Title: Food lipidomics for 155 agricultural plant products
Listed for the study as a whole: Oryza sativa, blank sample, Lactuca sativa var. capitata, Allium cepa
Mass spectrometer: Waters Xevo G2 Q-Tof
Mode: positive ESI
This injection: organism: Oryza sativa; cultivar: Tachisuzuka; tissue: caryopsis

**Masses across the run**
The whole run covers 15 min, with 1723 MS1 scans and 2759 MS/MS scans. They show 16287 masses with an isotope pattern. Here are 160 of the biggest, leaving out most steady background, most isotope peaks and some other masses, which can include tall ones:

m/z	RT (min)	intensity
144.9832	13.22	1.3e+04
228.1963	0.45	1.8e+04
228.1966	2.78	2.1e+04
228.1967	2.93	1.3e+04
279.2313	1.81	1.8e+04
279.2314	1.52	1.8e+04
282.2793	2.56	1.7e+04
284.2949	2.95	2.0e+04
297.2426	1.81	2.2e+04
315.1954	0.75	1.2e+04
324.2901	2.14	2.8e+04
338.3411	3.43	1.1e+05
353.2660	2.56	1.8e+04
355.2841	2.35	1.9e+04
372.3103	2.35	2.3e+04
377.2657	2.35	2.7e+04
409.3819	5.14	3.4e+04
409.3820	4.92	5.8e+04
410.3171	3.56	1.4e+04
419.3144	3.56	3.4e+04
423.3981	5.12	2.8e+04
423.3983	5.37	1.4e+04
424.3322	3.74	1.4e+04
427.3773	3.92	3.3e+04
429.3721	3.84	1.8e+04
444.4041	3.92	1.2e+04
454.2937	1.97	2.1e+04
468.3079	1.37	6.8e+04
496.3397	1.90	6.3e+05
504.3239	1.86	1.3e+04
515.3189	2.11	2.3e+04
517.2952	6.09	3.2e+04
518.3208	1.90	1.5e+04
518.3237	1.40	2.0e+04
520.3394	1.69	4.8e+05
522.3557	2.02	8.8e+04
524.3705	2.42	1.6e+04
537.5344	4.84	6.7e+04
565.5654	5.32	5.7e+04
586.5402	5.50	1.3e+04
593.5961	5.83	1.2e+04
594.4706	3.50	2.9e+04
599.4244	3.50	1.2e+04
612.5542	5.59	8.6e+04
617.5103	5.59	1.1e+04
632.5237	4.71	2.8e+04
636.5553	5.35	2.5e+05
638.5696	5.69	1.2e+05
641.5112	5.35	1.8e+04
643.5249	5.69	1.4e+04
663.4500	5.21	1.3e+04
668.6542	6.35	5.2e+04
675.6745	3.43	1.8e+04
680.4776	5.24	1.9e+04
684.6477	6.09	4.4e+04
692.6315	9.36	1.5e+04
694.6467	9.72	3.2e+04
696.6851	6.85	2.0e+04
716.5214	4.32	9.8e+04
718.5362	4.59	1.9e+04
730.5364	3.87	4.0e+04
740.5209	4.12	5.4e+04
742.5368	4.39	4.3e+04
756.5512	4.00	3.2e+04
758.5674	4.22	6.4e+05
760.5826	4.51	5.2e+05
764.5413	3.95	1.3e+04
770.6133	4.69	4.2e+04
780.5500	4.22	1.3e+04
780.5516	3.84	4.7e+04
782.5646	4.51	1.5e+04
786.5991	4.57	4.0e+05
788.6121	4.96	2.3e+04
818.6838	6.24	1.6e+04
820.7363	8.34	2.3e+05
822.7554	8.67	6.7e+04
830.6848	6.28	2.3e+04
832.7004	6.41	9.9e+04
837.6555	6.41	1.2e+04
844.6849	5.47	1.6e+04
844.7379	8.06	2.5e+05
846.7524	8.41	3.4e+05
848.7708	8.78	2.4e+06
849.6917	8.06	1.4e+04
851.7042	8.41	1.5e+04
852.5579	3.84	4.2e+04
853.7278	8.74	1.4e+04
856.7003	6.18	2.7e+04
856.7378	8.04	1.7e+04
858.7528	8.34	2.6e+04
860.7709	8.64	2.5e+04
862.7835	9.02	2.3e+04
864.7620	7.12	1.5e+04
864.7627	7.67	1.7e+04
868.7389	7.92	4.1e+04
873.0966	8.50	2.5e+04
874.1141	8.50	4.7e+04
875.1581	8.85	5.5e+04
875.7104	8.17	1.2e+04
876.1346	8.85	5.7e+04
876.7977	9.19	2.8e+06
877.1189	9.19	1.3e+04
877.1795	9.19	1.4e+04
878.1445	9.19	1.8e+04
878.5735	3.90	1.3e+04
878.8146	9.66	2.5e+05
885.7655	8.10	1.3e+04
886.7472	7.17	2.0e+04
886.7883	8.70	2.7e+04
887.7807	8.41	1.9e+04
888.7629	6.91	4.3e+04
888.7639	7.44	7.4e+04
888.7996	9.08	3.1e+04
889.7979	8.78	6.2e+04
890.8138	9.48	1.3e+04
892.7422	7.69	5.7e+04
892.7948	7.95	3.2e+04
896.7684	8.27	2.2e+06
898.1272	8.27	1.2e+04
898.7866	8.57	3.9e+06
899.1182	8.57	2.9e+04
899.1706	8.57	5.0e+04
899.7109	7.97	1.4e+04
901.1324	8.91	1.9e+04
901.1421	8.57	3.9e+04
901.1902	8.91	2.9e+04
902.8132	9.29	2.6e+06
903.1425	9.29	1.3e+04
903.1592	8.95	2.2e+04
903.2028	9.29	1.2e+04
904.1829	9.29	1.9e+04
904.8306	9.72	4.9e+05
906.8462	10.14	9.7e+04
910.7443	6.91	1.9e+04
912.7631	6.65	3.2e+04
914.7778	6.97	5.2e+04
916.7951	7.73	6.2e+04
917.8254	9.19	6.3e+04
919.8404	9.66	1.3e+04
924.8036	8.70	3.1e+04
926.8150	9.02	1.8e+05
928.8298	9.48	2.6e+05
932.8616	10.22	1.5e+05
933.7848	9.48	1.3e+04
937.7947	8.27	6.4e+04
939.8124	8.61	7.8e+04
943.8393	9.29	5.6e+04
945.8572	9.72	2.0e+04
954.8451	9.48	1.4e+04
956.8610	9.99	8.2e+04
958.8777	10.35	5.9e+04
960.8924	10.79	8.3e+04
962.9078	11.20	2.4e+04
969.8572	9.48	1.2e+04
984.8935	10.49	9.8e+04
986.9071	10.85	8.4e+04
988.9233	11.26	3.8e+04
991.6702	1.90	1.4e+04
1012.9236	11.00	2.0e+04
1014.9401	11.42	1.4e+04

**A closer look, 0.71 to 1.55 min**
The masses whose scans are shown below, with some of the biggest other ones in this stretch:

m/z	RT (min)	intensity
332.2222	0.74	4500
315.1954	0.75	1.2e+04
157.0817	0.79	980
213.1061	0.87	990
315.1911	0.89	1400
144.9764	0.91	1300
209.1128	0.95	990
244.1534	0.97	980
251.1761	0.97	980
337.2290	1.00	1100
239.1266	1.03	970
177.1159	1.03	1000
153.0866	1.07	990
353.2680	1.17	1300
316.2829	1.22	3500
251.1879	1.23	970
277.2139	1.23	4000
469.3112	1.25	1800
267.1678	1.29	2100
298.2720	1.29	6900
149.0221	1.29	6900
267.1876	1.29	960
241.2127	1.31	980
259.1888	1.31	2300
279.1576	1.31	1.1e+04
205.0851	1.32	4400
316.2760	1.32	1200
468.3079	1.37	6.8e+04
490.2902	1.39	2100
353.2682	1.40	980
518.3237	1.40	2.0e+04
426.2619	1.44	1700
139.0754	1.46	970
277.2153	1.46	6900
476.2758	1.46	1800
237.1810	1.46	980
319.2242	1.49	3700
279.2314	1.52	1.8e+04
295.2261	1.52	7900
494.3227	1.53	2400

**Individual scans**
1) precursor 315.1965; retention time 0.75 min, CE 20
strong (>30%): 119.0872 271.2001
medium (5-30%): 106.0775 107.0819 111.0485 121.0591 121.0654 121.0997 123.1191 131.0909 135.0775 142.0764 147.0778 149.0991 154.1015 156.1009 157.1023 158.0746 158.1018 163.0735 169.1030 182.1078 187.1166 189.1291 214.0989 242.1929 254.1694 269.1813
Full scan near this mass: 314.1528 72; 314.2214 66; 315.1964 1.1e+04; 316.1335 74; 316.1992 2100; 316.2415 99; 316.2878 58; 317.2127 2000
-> Best ion formula, uncertain: C20H27O3+. This scan alone may not settle the call. Some main peaks are unassigned, so the spectrum may be mixed.

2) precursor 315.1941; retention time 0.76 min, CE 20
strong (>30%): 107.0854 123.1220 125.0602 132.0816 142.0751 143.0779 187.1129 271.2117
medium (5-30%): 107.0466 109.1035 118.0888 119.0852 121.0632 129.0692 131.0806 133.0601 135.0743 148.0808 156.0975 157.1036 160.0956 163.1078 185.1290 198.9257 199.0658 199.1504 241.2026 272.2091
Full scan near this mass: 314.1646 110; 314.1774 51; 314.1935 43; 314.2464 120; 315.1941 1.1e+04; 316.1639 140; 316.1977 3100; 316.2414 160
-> Best ion formula, uncertain: C20H27O3+. Some main peaks are unassigned, so the spectrum may be mixed.

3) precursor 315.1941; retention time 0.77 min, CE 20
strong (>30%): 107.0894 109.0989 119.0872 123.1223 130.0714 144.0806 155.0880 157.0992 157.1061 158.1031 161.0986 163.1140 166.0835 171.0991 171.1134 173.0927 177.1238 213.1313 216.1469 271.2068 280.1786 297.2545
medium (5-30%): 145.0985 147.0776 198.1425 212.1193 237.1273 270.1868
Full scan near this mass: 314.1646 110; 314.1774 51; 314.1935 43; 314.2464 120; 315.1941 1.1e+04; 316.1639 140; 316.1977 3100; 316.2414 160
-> Best ion formula, uncertain: C20H27O3+. Some main peaks are unassigned, so the spectrum may be mixed.

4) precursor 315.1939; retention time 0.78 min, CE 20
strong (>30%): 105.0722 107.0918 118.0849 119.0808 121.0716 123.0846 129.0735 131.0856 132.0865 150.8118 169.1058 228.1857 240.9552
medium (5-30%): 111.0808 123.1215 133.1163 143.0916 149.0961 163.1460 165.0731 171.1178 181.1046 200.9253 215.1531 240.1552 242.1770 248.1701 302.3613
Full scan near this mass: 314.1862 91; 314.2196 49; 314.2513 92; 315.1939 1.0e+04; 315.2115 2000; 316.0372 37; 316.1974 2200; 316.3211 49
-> Best ion formula, uncertain: C20H27O3+. Some main peaks are unassigned, so the spectrum may be mixed.

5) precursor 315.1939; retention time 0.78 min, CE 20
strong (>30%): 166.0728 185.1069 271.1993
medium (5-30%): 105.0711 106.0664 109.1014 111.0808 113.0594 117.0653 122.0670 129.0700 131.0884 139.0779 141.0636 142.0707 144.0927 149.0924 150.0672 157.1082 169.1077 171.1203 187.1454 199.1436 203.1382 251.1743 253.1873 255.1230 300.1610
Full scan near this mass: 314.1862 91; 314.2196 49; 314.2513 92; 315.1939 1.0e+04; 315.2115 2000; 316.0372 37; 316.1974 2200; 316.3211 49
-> Best ion formula, uncertain: C20H27O3+. This scan alone may not settle the call. Some main peaks are unassigned, so the spectrum may be mixed.

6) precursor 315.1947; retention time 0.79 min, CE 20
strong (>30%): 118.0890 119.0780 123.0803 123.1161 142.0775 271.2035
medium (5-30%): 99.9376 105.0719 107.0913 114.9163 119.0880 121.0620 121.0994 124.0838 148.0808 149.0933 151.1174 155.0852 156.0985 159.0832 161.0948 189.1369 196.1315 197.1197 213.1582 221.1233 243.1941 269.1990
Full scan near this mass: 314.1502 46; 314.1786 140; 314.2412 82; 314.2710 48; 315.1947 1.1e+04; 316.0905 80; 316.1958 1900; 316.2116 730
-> Best ion formula, uncertain: C20H27O3+. Some main peaks are unassigned, so the spectrum may be mixed.

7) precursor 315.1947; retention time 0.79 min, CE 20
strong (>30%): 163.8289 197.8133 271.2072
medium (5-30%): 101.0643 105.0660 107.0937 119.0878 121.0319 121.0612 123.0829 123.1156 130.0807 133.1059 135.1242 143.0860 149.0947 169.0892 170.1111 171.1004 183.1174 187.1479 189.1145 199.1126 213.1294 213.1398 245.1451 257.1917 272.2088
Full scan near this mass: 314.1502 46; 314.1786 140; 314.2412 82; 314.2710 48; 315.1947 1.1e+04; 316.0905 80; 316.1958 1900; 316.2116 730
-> Best ion formula, uncertain: C20H27O3+. Some main peaks are unassigned, so the spectrum may be mixed.

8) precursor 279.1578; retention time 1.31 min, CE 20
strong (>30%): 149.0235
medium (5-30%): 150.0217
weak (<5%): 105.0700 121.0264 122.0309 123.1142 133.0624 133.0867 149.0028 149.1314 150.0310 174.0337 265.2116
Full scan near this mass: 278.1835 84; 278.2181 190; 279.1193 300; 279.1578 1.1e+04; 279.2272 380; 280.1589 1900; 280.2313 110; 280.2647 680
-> [M+H]+ of C16H22O4; a weak lead is Dibutyl phthalate, CCCCOC(=O)c1ccccc1C(=O)OCCCC or something close to it. Class: Benzene and substituted derivatives.

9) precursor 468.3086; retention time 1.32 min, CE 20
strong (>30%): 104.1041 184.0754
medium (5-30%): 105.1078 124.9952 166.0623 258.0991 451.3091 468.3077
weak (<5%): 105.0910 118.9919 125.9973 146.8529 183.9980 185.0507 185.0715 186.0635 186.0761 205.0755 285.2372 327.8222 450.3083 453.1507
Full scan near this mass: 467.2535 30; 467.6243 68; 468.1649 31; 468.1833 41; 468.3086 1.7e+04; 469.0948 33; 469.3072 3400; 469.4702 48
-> The ion is C22H47NO7P+. Class: Glycerophospholipids. This scan alone may not settle the call.

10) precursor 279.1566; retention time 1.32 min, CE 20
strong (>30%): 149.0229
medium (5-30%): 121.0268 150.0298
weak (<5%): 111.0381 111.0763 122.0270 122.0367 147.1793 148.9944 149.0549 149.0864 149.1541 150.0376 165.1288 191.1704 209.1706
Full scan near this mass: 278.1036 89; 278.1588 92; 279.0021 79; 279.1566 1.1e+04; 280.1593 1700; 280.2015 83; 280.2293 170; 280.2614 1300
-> C16H23O4+; most likely C16H22O4 as [M+H]+. No structure assigned. Class: Benzene and substituted derivatives. This scan alone may not settle the call.
Candidates for C16H22O4 [M+H]+, with the chance of each:
- 20% Dibutyl phthalate, CCCCOC(=O)c1ccccc1C(=O)OCCCC
- 8% Diisobutyl phthalate, CC(C)COC(=O)c1ccccc1C(=O)OCC(C)C
- 8% Octyl hydrogen phthalate, CCCCCCCCOC(=O)c1ccccc1C(=O)O
- 4% Butyl isobutyl phthalate, CCCCOC(=O)c1ccccc1C(=O)OCC(C)C
- 60% not listed

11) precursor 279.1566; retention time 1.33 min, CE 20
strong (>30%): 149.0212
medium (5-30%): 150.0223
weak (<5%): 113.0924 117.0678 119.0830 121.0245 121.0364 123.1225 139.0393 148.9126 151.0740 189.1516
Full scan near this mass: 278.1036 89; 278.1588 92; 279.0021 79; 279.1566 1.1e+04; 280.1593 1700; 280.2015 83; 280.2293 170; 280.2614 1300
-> The ion is C16H23O4+. This scan alone may not settle the call. Some main peaks are unassigned, so the spectrum may be mixed.

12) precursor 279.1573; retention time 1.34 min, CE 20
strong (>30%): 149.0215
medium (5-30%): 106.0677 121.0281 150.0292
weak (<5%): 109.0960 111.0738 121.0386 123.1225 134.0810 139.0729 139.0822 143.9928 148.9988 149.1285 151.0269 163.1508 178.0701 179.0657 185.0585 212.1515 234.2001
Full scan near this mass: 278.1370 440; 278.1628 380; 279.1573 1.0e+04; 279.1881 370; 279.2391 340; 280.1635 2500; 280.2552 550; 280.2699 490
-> Best ion formula, uncertain: C16H23O4+. Some main peaks are unassigned, so the spectrum may be mixed.

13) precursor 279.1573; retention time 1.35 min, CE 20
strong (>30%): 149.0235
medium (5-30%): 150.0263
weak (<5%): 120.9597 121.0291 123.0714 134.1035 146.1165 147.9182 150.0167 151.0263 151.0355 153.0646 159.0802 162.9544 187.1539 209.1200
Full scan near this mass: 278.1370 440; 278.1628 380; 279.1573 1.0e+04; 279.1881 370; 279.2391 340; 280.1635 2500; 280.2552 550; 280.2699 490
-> C16H23O4+; most likely C16H22O4 as [M+H]+. No structure assigned. Class: Benzene and substituted derivatives. This scan alone may not settle the call.
Candidates for C16H22O4 [M+H]+, with the chance of each:
- 14% Octyl hydrogen phthalate, CCCCCCCCOC(=O)c1ccccc1C(=O)O
- 13% Butyl isobutyl phthalate, CCCCOC(=O)c1ccccc1C(=O)OCC(C)C
- 9% Dibutyl phthalate, CCCCOC(=O)c1ccccc1C(=O)OCCCC
- 64% not listed

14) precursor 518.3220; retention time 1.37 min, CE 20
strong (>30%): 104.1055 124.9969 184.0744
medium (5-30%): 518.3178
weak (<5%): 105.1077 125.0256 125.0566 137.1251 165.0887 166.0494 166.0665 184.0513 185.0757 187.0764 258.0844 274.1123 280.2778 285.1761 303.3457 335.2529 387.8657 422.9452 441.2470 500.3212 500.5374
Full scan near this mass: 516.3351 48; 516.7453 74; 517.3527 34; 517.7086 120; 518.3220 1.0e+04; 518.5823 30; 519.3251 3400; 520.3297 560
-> C26H49NO7P+; most likely C26H48NO7P as [M+H]+. No structure assigned. Class: Glycerophospholipids. This scan alone may not settle the call.

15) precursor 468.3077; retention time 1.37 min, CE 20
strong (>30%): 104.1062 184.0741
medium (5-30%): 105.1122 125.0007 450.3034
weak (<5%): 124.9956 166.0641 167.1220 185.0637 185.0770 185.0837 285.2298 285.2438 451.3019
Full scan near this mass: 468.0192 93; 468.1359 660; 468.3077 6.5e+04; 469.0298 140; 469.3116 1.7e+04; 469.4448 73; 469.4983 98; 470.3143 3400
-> Lipid: LPC 14:0 (C22H46NO7P, [M+H]+).

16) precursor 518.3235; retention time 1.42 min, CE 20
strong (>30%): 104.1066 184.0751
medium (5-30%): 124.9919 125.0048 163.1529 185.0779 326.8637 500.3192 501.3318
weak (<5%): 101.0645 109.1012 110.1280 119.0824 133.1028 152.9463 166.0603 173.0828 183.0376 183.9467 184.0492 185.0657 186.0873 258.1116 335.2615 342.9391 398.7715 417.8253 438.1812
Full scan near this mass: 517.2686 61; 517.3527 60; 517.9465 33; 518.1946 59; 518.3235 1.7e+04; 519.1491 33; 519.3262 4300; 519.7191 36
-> C26H49NO7P+; most likely C26H48NO7P as [M+H]+. No structure assigned. Class: Glycerophospholipids.

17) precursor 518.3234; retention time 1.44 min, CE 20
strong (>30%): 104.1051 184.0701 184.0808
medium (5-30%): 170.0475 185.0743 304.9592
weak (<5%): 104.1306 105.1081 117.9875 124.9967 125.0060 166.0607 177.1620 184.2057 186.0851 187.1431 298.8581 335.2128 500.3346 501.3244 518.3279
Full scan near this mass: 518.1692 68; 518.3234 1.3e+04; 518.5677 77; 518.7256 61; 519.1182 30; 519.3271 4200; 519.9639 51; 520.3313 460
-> The ion is C26H49NO7P+.

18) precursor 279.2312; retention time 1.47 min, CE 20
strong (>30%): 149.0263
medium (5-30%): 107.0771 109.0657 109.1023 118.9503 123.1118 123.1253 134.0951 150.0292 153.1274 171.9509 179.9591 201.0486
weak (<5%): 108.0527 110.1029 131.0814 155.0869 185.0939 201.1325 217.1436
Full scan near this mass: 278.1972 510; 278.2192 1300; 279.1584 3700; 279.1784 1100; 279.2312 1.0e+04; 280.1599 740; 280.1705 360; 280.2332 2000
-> Best ion formula, uncertain: C18H31O2+. This scan alone may not settle the call. Some main peaks are unassigned, so the spectrum may be mixed.

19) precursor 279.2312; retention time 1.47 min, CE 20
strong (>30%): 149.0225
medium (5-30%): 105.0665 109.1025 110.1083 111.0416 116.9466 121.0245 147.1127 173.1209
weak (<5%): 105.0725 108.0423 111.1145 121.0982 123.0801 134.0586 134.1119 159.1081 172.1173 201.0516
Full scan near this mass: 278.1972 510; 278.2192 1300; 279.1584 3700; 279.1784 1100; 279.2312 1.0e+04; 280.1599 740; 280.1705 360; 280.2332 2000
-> Best ion formula, uncertain: C18H31O2+. This scan alone may not settle the call. Some main peaks are unassigned, so the spectrum may be mixed.

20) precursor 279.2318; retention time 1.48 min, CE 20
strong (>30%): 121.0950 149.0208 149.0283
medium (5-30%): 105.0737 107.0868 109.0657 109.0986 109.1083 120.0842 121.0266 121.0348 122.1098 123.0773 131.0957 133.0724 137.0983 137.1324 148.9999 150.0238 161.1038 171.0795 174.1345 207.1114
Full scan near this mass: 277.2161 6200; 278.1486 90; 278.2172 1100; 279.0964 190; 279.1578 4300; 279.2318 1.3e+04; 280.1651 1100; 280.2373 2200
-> Best ion formula, uncertain: C18H31O2+. This scan alone may not settle the call. Some main peaks are unassigned, so the spectrum may be mixed.

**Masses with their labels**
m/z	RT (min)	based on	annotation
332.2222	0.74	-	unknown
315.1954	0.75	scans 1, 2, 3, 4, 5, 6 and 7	tentatively C20H27O3+ (the spectrum may be mixed)
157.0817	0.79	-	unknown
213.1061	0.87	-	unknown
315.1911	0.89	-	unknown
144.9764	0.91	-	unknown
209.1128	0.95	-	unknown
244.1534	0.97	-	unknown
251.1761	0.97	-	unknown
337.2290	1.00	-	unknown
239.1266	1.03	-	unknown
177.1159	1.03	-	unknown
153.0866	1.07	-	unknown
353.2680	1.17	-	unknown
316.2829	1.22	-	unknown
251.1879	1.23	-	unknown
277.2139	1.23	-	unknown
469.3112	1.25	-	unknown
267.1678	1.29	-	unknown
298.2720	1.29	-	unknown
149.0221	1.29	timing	probably an in-source fragment of the molecule that gives 279.1576 (tentatively Dibutyl phthalate or an isomer), usually a lab contaminant
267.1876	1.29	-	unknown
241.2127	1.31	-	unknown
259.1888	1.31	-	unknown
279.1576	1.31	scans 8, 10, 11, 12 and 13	tentatively Dibutyl phthalate or an isomer, C16H22O4 [M+H]+, usually a lab contaminant
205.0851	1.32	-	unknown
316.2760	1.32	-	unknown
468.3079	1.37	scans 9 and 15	LPC 14:0, C22H46NO7P [M+H]+
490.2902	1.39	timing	probably [M+Na]+ of the molecule that gives 468.3079 (LPC 14:0)
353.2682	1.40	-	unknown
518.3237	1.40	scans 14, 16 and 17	probably C26H48NO7P [M+H]+
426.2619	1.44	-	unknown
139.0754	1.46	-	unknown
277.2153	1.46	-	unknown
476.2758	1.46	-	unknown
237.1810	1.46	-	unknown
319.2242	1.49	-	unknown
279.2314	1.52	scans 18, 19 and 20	tentatively C18H31O2+ (the spectrum may be mixed)
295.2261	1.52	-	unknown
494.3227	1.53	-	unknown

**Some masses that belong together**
- At 1.31 min, 2 masses probably come from one molecule, tentatively Dibutyl phthalate or an isomer (C16H22O4), usually a lab contaminant: 279.1576 [M+H]+ and 149.0221 fragment.
- At 1.37 min, 2 masses probably come from one molecule, LPC 14:0 (C22H46NO7P): 468.3079 [M+H]+ and 490.2902 [M+Na]+.